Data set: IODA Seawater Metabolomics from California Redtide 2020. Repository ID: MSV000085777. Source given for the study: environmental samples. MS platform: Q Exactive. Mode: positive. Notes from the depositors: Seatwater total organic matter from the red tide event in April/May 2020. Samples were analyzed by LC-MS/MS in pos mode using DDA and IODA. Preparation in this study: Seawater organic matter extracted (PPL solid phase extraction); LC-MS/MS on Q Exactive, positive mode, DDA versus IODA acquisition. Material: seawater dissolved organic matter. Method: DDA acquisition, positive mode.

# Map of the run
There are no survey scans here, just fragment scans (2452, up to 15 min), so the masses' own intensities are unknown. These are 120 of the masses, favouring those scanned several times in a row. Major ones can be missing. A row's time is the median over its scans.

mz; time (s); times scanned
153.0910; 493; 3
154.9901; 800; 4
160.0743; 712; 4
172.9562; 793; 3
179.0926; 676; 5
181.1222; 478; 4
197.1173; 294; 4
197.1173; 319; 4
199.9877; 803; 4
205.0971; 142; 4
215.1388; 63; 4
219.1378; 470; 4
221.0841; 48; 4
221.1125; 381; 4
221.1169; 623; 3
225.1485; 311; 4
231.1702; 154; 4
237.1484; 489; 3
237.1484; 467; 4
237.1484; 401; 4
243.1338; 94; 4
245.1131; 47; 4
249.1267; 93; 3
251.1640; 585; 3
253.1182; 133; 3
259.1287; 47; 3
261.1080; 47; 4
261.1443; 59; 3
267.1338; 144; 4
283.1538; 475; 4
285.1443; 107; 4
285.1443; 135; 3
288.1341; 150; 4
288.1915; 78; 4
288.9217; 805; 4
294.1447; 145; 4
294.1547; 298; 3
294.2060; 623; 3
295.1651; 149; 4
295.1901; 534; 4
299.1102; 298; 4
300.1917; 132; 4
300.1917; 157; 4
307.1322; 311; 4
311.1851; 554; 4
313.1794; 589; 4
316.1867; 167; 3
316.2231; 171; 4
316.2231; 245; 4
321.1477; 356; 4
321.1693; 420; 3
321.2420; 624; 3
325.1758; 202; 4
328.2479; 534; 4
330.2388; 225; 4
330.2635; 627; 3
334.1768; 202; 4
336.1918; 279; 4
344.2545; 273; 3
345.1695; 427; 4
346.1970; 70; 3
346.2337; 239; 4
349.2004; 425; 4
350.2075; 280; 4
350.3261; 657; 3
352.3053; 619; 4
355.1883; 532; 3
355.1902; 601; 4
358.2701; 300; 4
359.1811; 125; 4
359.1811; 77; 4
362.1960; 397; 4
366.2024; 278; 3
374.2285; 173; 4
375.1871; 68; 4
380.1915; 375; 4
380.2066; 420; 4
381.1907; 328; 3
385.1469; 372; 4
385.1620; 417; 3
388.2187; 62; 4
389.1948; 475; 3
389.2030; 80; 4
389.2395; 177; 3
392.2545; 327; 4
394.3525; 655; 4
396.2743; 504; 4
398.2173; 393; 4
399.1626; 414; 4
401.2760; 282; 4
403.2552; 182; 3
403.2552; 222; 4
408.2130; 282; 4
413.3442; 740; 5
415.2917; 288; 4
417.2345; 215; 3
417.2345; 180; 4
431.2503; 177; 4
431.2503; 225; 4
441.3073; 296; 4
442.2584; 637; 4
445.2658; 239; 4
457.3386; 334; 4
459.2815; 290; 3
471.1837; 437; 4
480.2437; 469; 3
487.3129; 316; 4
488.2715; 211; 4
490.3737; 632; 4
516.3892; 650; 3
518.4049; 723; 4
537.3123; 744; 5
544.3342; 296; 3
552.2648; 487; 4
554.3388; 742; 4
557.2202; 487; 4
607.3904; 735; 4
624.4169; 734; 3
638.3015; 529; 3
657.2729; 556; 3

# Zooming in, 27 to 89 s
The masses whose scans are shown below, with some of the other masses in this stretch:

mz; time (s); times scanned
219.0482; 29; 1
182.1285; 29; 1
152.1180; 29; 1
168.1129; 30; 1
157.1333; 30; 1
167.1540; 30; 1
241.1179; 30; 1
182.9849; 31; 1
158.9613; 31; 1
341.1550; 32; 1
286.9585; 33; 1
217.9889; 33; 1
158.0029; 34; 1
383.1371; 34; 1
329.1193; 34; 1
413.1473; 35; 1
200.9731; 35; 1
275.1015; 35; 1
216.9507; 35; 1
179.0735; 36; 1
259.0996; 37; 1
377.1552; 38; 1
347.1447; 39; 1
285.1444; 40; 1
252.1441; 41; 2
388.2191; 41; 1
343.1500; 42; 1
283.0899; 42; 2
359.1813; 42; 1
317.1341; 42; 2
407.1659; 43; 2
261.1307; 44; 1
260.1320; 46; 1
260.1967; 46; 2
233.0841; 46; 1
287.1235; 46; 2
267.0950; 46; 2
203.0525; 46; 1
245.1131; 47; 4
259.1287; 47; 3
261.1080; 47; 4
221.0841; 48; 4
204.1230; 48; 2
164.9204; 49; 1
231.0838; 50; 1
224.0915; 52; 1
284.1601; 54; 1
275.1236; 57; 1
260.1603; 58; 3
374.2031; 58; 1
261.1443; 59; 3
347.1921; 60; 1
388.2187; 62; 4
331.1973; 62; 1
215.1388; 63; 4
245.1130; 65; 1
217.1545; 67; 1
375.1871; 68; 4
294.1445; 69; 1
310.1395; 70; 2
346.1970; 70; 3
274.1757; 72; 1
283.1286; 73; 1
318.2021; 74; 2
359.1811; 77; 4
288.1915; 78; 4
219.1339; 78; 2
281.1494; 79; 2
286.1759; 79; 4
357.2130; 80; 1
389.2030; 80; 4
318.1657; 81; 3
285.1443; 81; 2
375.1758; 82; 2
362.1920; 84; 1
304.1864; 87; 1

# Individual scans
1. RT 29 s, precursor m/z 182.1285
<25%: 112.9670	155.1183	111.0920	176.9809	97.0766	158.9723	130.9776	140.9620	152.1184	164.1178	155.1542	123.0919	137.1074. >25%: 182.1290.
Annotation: Likely formula C9H15N3O ([M+H]+, ion C9H16N3O+).
Assigned peaks: 97.0766 = C5H9N2+ loss of C4H7NO; 111.0920 = C6H11N2+ loss of C3H5NO; 123.0919 = C7H11N2+ loss of C2H5NO; 137.1074 = C8H13N2+ loss of CH3NO; 152.1184 = C8H14N3+ loss of CH2O; 155.1183 = C8H15N2O+ loss of HCN; 164.1178 = C9H14N3+ loss of H2O; 182.1290 = precursor

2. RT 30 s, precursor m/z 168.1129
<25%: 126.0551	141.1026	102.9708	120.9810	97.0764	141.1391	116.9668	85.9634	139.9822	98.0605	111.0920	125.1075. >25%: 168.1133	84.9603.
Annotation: Tentative composition C8H14N3O+.

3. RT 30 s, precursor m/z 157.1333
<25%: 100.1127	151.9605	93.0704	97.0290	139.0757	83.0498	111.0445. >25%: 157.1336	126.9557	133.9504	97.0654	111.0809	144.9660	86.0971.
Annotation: Tentative composition C8H17N2O+.

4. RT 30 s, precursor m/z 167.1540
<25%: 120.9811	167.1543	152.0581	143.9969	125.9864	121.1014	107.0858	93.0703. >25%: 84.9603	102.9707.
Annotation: Tentative composition C10H19N2+. The call may need more than this one scan. Some main peaks are unassigned, so the spectrum may be mixed.

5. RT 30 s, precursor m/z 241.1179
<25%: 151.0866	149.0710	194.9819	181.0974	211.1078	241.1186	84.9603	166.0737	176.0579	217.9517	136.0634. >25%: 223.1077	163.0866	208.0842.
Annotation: Likely formula C11H16N2O4 ([M+H]+, ion C11H17N2O4+).
Assigned peaks: 149.0710 = C8H9N2O+ loss of C3H8O3; 151.0866 = C8H11N2O+ loss of C3H6O3; 163.0866 = C9H11N2O+ loss of C2H6O3; 181.0974 = C9H13N2O2+ loss of C2H4O2; 208.0842 = C10H12N2O3+•; 211.1078 = C10H15N2O3+ loss of CH2O; 223.1077 = C11H15N2O3+ loss of H2O; 241.1186 = precursor

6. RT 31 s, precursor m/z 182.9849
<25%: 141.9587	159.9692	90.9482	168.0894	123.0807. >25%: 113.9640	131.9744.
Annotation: Likely inorganic or metal-containing ion.

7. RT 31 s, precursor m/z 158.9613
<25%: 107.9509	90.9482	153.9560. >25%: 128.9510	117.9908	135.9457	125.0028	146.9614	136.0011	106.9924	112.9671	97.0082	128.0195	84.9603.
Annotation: Likely salt cluster ion.

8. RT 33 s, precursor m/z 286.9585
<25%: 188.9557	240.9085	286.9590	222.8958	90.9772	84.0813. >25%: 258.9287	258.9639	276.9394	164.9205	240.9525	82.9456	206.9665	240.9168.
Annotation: Likely inorganic or metal-containing ion.

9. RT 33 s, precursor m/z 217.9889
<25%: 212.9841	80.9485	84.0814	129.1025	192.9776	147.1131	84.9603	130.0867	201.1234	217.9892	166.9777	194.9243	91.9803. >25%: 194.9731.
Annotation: Likely inorganic or metal-containing ion. A better scan would help confirm this.

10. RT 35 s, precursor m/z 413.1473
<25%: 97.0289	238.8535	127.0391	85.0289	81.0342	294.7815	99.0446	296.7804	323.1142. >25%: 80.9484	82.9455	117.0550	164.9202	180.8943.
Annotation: Small ions: 127.0391 C6H7O3+, 117.0550 C5H9O3+, 99.0446 C5H7O2+, 97.0289 C5H5O2+, 85.0289 C4H5O2+. No confident formula. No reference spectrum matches.

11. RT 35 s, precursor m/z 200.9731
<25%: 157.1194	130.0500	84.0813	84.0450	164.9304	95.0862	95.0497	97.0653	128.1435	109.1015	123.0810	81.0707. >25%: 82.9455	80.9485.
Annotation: Likely inorganic or metal-containing ion.

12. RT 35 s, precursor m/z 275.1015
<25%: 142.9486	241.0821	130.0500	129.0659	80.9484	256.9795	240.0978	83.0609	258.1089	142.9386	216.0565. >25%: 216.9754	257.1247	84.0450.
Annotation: Small ions: 130.0500 C5H8NO3+, 129.0659 C5H9N2O2+, 84.0450 C4H6NO+, 83.0609 C4H7N2+. No confident formula. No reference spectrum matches.

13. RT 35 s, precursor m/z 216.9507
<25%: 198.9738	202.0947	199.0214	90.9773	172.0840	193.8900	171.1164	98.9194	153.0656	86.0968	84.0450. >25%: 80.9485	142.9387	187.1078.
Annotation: Likely inorganic or metal-containing ion. A better scan would help confirm this.

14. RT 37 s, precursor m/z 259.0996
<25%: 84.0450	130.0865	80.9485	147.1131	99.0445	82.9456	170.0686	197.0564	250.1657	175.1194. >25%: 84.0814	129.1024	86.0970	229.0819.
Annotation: Small ions: 99.0445 C5H7O2+. No confident formula. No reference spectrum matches.

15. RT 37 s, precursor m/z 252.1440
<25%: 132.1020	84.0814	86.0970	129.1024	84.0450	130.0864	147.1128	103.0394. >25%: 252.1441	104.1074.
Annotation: Tentative composition C10H22NO6+. A better scan would help confirm this.
Assigned peaks: 84.0814 = C5H10N+; 86.0970 = C5H12N+; 104.1074 = C5H14NO+; 132.1020 = C6H14NO2+; 252.1441 = precursor

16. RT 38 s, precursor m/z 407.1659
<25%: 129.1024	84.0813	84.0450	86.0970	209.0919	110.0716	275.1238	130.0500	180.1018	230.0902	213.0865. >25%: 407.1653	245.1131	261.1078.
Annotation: Likely formula C16H26N2O10 ([M+H]+, ion C16H27N2O10+).
Assigned peaks: 84.0450 = C4H6NO+; 84.0813 = C5H10N+; 86.0970 = C5H12N+; 129.1024 = C6H13N2O+; 130.0500 = C5H8NO3+; 180.1018 = C10H14NO2+; 209.0919 = C10H13N2O3+; 213.0865 = C9H13N2O4+; 245.1131 = C10H17N2O5+; 261.1078 = C10H17N2O6+; 275.1238 = C11H19N2O6+; 407.1653 = precursor

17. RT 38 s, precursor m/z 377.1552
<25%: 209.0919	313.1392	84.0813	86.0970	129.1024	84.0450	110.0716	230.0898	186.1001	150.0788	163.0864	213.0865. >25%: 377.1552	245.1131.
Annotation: Mass differences fit CH2O2 + H2O to 313.1392, C5H8O4 to 245.1131. Tentative formulas, best first: C15H25N2O9+ 0.76. The first would be C15H24N2O9 as [M+H]+. Under C15H25N2O9+: fragment formulas: 313.1392 C14H21N2O6+, 245.1131 C10H17N2O5+, 213.0865 C9H13N2O4+, 209.0919 C10H13N2O3+, 163.0864 C9H11N2O+, 129.1024 C6H13N2O+, 86.0970 C5H12N+, 84.0813 C5H10N+, 84.0450 C4H6NO+. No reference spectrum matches.

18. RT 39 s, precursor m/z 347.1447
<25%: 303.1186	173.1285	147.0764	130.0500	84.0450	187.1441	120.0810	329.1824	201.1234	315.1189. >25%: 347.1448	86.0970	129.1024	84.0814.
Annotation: Likely formula C14H22N2O8 ([M+H]+, ion C14H23N2O8+).
Assigned peaks: 84.0450 = C4H6NO+; 84.0814 = C5H10N+; 86.0970 = C5H12N+; 120.0810 = C8H10N+; 129.1024 = C6H13N2O+; 130.0500 = C5H8NO3+; 147.0764 = C5H11N2O3+; 173.1285 = C8H17N2O2+; 187.1441 = C9H19N2O2+; 201.1234 = C9H17N2O3+; 303.1186 = C12H19N2O7+ loss of C2H4O; 315.1189 = C13H19N2O7+ loss of CH4O; 347.1448 = precursor
Structure candidates for C14H22N2O8 [M+H]+, most likely first: Porphyra-334, COC1=C(NC(C(=O)O)C(C)O)CC(O)(CO)CC1=NCC(=O)O: 0.14; other: 0.86

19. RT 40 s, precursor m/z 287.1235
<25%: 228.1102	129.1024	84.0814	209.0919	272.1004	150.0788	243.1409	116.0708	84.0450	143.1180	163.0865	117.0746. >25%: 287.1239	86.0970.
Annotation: Tentative composition C12H19N2O6+.
Assigned peaks: 84.0450 = C4H6NO+; 84.0814 = C5H10N+; 86.0970 = C5H12N+; 116.0708 = C5H10NO2+; 129.1024 = C6H13N2O+; 143.1180 = C7H15N2O+; 150.0788 = C8H10N2O+•; 163.0865 = C9H11N2O+; 209.0919 = C10H13N2O3+ loss of C2H6O3; 228.1102 = C10H16N2O4+•; 272.1004 = C11H16N2O6+•; 287.1239 = precursor

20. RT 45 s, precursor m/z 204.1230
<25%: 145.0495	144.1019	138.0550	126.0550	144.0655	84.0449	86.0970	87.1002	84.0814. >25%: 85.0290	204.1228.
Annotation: Composition C9H18NO4+; not identified further.
Assigned peaks: 85.0290 = C4H5O2+; 144.1019 = C7H14NO2+ loss of C2H4O2; 145.0495 = C6H9O4+ loss of C3H9N; 204.1228 = precursor

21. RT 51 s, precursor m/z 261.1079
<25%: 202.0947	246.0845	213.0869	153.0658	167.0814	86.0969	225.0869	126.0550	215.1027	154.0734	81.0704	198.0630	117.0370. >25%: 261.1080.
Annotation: Likely formula C10H16N2O6 ([M+H]+, ion C10H17N2O6+). Likely class: Carboxylic acids and derivatives.
Assigned peaks: 81.0704 = C6H9+; 86.0969 = C5H12N+; 126.0550 = C6H8NO2+; 153.0658 = C7H9N2O2+; 154.0734 = C7H10N2O2+•; 167.0814 = C8H11N2O2+ loss of C2H6O4; 213.0869 = C9H13N2O4+ loss of CH4O2; 215.1027 = C9H15N2O4+ loss of CH2O2; 225.0869 = C10H13N2O4+ loss of 2 H2O; 246.0845 = C9H14N2O6+•; 261.1080 = precursor
Structure candidates for C10H16N2O6 [M+H]+, most likely first: COC1=C(N)CC(O)(CO)C(O)C1=NCC(=O)O (in silico): 0.12; COC1=C(N)C(O)C(O)(CO)CC1=NCC(=O)O (in silico): 0.07; other: 0.81

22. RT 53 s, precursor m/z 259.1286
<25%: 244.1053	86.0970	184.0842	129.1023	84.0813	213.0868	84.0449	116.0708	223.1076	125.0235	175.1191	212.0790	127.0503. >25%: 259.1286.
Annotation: Likely formula C11H18N2O5 ([M+H]+, ion C11H19N2O5+). Likely class: Carboxylic acids and derivatives.
Assigned peaks: 84.0449 = C4H6NO+; 84.0813 = C5H10N+; 86.0970 = C5H12N+; 116.0708 = C5H10NO2+; 125.0235 = C6H5O3+; 127.0503 = C5H7N2O2+; 129.1023 = C6H13N2O+; 184.0842 = C8H12N2O3+•; 212.0790 = C9H12N2O4+•; 213.0868 = C9H13N2O4+ loss of C2H6O; 223.1076 = C11H15N2O3+ loss of 2 H2O; 244.1053 = C10H16N2O5+•; 259.1286 = precursor

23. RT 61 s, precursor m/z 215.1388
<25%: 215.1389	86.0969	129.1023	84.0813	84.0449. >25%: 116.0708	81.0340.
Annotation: Composition C10H19N2O3+; not identified further. May be an in-source fragment.
Assigned peaks: 81.0340 = C5H5O+; 86.0969 = C5H12N+; 116.0708 = C5H10NO2+ loss of C5H9NO; 215.1389 = precursor

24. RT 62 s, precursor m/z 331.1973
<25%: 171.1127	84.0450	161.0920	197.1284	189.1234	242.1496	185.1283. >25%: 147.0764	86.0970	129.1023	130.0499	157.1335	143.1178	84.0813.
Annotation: Likely formula C14H26N4O5 ([M+H]+, ion C14H27N4O5+). Likely class: Polypeptides.
Assigned peaks: 84.0450 = C4H6NO+; 84.0813 = C5H10N+; 86.0970 = C5H12N+; 129.1023 = C6H13N2O+; 130.0499 = C5H8NO3+; 143.1178 = C7H15N2O+; 147.0764 = C5H11N2O3+; 157.1335 = C8H17N2O+; 161.0920 = C6H13N2O3+; 171.1127 = C8H15N2O2+; 185.1283 = C9H17N2O2+; 189.1234 = C8H17N2O3+; 197.1284 = C10H17N2O2+; 242.1496 = C11H20N3O3+ loss of C3H7NO2

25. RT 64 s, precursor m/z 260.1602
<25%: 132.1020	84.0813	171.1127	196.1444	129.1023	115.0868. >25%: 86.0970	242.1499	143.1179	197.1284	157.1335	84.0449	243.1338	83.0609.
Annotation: Likely formula C11H21N3O4 ([M+H]+, ion C11H22N3O4+).
Assigned peaks: 83.0609 = C4H7N2+; 84.0449 = C4H6NO+; 84.0813 = C5H10N+; 86.0970 = C5H12N+; 115.0868 = C5H11N2O+; 129.1023 = C6H13N2O+; 132.1020 = C6H14NO2+; 143.1179 = C7H15N2O+; 157.1335 = C8H17N2O+; 171.1127 = C8H15N2O2+ loss of C3H7NO2; 196.1444 = C10H18N3O+ loss of CH2O2 + H2O; 197.1284 = C10H17N2O2+ loss of CH5NO2; 242.1499 = C11H20N3O3+ loss of H2O; 243.1338 = C11H19N2O4+ loss of NH3

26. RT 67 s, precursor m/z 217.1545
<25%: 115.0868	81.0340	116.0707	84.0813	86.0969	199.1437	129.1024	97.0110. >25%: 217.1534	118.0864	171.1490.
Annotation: Likely formula C10H20N2O3 ([M+H]+, ion C10H21N2O3+).
Assigned peaks: 81.0340 = C5H5O+; 84.0813 = C5H10N+; 86.0969 = C5H12N+; 115.0868 = C5H11N2O+; 116.0707 = C5H10NO2+; 118.0864 = C5H12NO2+ loss of C5H9NO; 129.1024 = C6H13N2O+ loss of C4H8O2; 171.1490 = C9H19N2O+ loss of CH2O2; 199.1437 = C10H19N2O2+ loss of H2O; 217.1534 = precursor

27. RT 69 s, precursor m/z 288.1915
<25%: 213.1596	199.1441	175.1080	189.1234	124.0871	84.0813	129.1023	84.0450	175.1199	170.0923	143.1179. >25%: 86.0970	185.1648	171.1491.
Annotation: Likely formula C13H25N3O4 ([M+H]+, ion C13H26N3O4+). Likely class: Polypeptides.
Assigned peaks: 84.0450 = C4H6NO+; 84.0813 = C5H10N+; 86.0970 = C5H12N+; 124.0871 = C6H10N3+; 129.1023 = C6H13N2O+; 170.0923 = C7H12N3O2+; 171.1491 = C9H19N2O+; 175.1080 = C7H15N2O3+; 185.1648 = C10H21N2O+; 189.1234 = C8H17N2O3+ loss of C5H9NO; 199.1441 = C10H19N2O2+ loss of C3H7NO2; 213.1596 = C11H21N2O2+ loss of C2H5NO2

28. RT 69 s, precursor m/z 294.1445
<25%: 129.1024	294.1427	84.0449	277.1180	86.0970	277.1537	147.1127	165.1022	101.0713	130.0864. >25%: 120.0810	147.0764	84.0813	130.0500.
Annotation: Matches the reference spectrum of Phe-Gln. Formula C14H19N3O4, ion [M+H]+, structure NC(=O)CCC(NC(=O)C(N)Cc1ccccc1)C(=O)O.
Assigned peaks: 84.0449 = C4H6NO+; 84.0813 = C5H10N+; 86.0970 = C5H12N+; 101.0713 = C4H9N2O+; 120.0810 = C8H10N+ phenylalanine immonium; 129.1024 = C6H13N2O+; 130.0500 = C5H8NO3+ (*C(CCC(N)=O)C(=O)O); 130.0864 = C6H12NO2+; 147.0764 = C5H11N2O3+ (*NC(CCC(N)=O)C(=O)O); 147.1127 = C6H15N2O2+; 165.1022 = C9H13N2O+ (*NC(=O)C(N)Cc1ccccc1); 277.1180 = C14H17N2O4+ loss of NH3; 294.1427 = precursor

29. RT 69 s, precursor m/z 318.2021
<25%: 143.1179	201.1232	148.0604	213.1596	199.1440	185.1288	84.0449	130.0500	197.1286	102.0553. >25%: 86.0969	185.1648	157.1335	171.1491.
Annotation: Likely formula C14H27N3O5 ([M+H]+, ion C14H28N3O5+).
Assigned peaks: 84.0449 = C4H6NO+; 86.0969 = C5H12N+; 102.0553 = C4H8NO2+; 130.0500 = C5H8NO3+; 143.1179 = C7H15N2O+; 148.0604 = C5H10NO4+; 157.1335 = C8H17N2O+; 171.1491 = C9H19N2O+; 185.1288 = C9H17N2O2+; 185.1648 = C10H21N2O+; 197.1286 = C10H17N2O2+; 199.1440 = C10H19N2O2+; 201.1232 = C9H17N2O3+; 213.1596 = C11H21N2O2+

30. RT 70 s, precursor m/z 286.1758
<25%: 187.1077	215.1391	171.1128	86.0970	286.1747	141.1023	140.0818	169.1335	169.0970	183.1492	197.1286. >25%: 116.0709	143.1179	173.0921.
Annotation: Likely formula C13H23N3O4 ([M+H]+, ion C13H24N3O4+).
Assigned peaks: 86.0970 = C5H12N+; 116.0709 = C5H10NO2+; 140.0818 = C6H10N3O+; 141.1023 = C7H13N2O+; 143.1179 = C7H15N2O+; 169.0970 = C8H13N2O2+; 169.1335 = C9H17N2O+; 171.1128 = C8H15N2O2+; 173.0921 = C7H13N2O3+; 183.1492 = C10H19N2O+; 187.1077 = C8H15N2O3+ loss of C5H9NO; 197.1286 = C10H17N2O2+ loss of C3H7NO2; 215.1391 = C10H19N2O3+ loss of C3H5NO; 286.1747 = precursor
Structure candidates for C13H23N3O4 [M+H]+, most likely first: CC(C)CC(N)C(=O)NCC(=O)N1CCCC1C(=O)O: 0.21; Ile-Gly-Pro, CCC(C)C(N)C(=O)NCC(=O)N1CCCC1C(=O)O: 0.05; other: 0.74

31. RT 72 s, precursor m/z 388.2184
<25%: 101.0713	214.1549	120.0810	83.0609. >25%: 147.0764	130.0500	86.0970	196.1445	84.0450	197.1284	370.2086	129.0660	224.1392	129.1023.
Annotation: Likely formula C16H29N5O6 ([M+H]+, ion C16H30N5O6+).
Assigned peaks: 83.0609 = C4H7N2+; 84.0450 = C4H6NO+; 86.0970 = C5H12N+; 101.0713 = C4H9N2O+; 120.0810 = C8H10N+; 129.0660 = C5H9N2O2+; 129.1023 = C6H13N2O+; 130.0500 = C5H8NO3+; 147.0764 = C5H11N2O3+; 196.1445 = C10H18N3O+; 197.1284 = C10H17N2O2+; 214.1549 = C10H20N3O2+; 224.1392 = C11H18N3O2+; 370.2086 = C16H28N5O5+ loss of H2O
Structure candidates for C16H29N5O6 [M+H]+, most likely first: Gln-Leu-Gln, CC(C)CC(NC(=O)C(N)CCC(N)=O)C(=O)NC(CCC(N)=O)C(=O)O: 0.43; Gln-Ile-Gln, CCC(C)C(NC(=O)C(N)CCC(N)=O)C(=O)NC(CCC(N)=O)C(=O)O: 0.06; other: 0.51

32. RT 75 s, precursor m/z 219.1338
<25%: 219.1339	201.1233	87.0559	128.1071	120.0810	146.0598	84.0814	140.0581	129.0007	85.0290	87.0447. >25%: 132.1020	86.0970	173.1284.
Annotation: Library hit: Serylleucine; C9H18N2O4; [M+H]+; CC(C)CC(NC(=O)C(N)CO)C(=O)O. Regioisomers cannot be ruled out by MS2.
Assigned peaks: 86.0970 = C5H12N+; 87.0559 = C3H7N2O+; 132.1020 = C6H14NO2+ loss of C3H5NO2; 173.1284 = C8H17N2O2+ loss of CH2O2; 201.1233 = C9H17N2O3+ loss of H2O; 219.1339 = precursor

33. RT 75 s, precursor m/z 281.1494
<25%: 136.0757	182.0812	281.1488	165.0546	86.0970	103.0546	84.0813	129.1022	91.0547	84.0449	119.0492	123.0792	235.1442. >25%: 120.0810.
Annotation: Likely formula C14H20N2O4 ([M+H]+, ion C14H21N2O4+). Likely class: Carboxylic acids and derivatives.
Assigned peaks: 120.0810 = C8H10N+; 136.0757 = C8H10NO+; 165.0546 = C9H9O3+; 182.0812 = C9H12NO3+ loss of C5H9NO; 281.1488 = precursor
Structure candidates for C14H20N2O4 [M+H]+, most likely first: 2-(5-aminopentanoylamino)-3-(4-hydroxyphenyl)propanoic acid, NCCCCC(=O)NC(Cc1ccc(O)cc1)C(=O)O: 0.28; Val-Tyr, CC(C)C(N)C(=O)NC(Cc1ccc(O)cc1)C(=O)O: 0.05; other: 0.67

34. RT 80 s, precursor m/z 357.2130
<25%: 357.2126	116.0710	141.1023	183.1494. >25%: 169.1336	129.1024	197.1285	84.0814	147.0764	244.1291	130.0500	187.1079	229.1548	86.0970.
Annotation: Likely formula C16H28N4O5 ([M+H]+, ion C16H29N4O5+).
Assigned peaks: 84.0814 = C5H10N+; 86.0970 = C5H12N+; 116.0710 = C5H10NO2+; 129.1024 = C6H13N2O+; 130.0500 = C5H8NO3+; 141.1023 = C7H13N2O+; 147.0764 = C5H11N2O3+; 169.1336 = C9H17N2O+; 183.1494 = C10H19N2O+; 187.1079 = C8H15N2O3+; 197.1285 = C10H17N2O2+; 229.1548 = C11H21N2O3+; 244.1291 = C10H18N3O4+; 357.2126 = precursor

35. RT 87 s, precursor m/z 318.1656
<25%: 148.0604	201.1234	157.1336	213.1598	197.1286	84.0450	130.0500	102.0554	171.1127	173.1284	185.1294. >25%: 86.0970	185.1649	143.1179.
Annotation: Likely formula C13H23N3O6 ([M+H]+, ion C13H24N3O6+).
Assigned peaks: 84.0450 = C4H6NO+; 86.0970 = C5H12N+; 102.0554 = C4H8NO2+; 130.0500 = C5H8NO3+; 143.1179 = C7H15N2O+; 148.0604 = C5H10NO4+; 157.1336 = C8H17N2O+; 171.1127 = C8H15N2O2+; 173.1284 = C8H17N2O2+; 185.1294 = C9H17N2O2+; 185.1649 = C10H21N2O+; 197.1286 = C10H17N2O2+; 201.1234 = C9H17N2O3+; 213.1598 = C11H21N2O2+

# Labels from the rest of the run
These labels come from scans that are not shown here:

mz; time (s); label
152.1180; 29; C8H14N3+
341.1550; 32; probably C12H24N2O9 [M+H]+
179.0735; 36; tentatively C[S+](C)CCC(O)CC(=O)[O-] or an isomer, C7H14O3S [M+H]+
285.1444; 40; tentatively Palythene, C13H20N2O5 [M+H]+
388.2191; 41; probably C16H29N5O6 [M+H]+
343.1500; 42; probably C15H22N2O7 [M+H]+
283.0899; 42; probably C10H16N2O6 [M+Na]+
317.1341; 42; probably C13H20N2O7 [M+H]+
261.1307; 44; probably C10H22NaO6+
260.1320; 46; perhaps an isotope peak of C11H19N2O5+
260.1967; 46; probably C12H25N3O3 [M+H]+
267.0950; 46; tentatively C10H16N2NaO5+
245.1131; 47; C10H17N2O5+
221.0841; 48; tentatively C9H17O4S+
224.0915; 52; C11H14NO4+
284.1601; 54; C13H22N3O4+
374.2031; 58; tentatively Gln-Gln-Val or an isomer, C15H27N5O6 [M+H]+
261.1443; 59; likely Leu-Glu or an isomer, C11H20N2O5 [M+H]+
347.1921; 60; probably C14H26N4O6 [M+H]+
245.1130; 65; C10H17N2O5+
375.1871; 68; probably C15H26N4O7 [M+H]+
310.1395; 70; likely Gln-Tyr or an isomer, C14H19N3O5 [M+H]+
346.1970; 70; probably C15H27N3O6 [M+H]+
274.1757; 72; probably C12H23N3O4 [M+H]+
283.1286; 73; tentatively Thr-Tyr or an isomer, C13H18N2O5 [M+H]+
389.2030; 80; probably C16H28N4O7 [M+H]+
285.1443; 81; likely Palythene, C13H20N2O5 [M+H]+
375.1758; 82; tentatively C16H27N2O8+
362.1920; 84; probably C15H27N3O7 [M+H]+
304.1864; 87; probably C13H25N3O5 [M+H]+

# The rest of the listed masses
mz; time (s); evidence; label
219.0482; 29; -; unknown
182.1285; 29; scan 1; probably C9H15N3O [M+H]+
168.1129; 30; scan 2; tentatively C8H14N3O+
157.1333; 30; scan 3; tentatively C8H17N2O+
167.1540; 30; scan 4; tentatively C10H19N2+ (the spectrum may be mixed)
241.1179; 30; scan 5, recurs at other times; probably C11H16N2O4 [M+H]+ (perhaps background, or a peak's tail)
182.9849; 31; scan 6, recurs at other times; probably an inorganic or metal-containing ion (perhaps background, or a peak's tail)
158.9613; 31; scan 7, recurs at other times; probably a salt cluster ion (perhaps background, or a peak's tail)
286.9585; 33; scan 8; probably an inorganic or metal-containing ion
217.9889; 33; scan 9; probably an inorganic or metal-containing ion
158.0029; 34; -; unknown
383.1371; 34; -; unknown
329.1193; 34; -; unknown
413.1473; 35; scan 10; unknown
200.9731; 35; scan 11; probably an inorganic or metal-containing ion
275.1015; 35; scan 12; unknown
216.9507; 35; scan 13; probably an inorganic or metal-containing ion
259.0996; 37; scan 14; unknown
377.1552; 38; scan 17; unknown
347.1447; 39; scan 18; probably C14H22N2O8 [M+H]+
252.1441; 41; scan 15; tentatively C10H22NO6+
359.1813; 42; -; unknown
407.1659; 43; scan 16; probably C16H26N2O10 [M+H]+
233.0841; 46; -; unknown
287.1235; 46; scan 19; tentatively C12H19N2O6+
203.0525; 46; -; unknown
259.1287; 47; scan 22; probably C11H18N2O5 [M+H]+
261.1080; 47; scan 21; probably C10H16N2O6 [M+H]+
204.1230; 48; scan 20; C9H18NO4+
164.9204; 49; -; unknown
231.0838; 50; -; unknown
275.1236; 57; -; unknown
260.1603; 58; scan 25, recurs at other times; probably C11H21N3O4 [M+H]+ (perhaps background, or a peak's tail)
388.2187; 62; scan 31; probably C16H29N5O6 [M+H]+
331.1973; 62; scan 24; probably C14H26N4O5 [M+H]+
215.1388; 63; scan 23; C10H19N2O3+
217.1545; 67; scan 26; probably C10H20N2O3 [M+H]+
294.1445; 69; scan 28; putatively Phe-Gln, C14H19N3O4 [M+H]+
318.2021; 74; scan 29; probably C14H27N3O5 [M+H]+
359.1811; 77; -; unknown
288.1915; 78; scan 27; probably C13H25N3O4 [M+H]+
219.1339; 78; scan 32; putatively Serylleucine or an isomer, C9H18N2O4 [M+H]+
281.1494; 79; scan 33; probably C14H20N2O4 [M+H]+
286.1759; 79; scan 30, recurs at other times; probably C13H23N3O4 [M+H]+ (perhaps background, or a peak's tail)
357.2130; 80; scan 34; probably C16H28N4O5 [M+H]+
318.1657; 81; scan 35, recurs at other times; probably C13H23N3O6 [M+H]+ (perhaps background, or a peak's tail)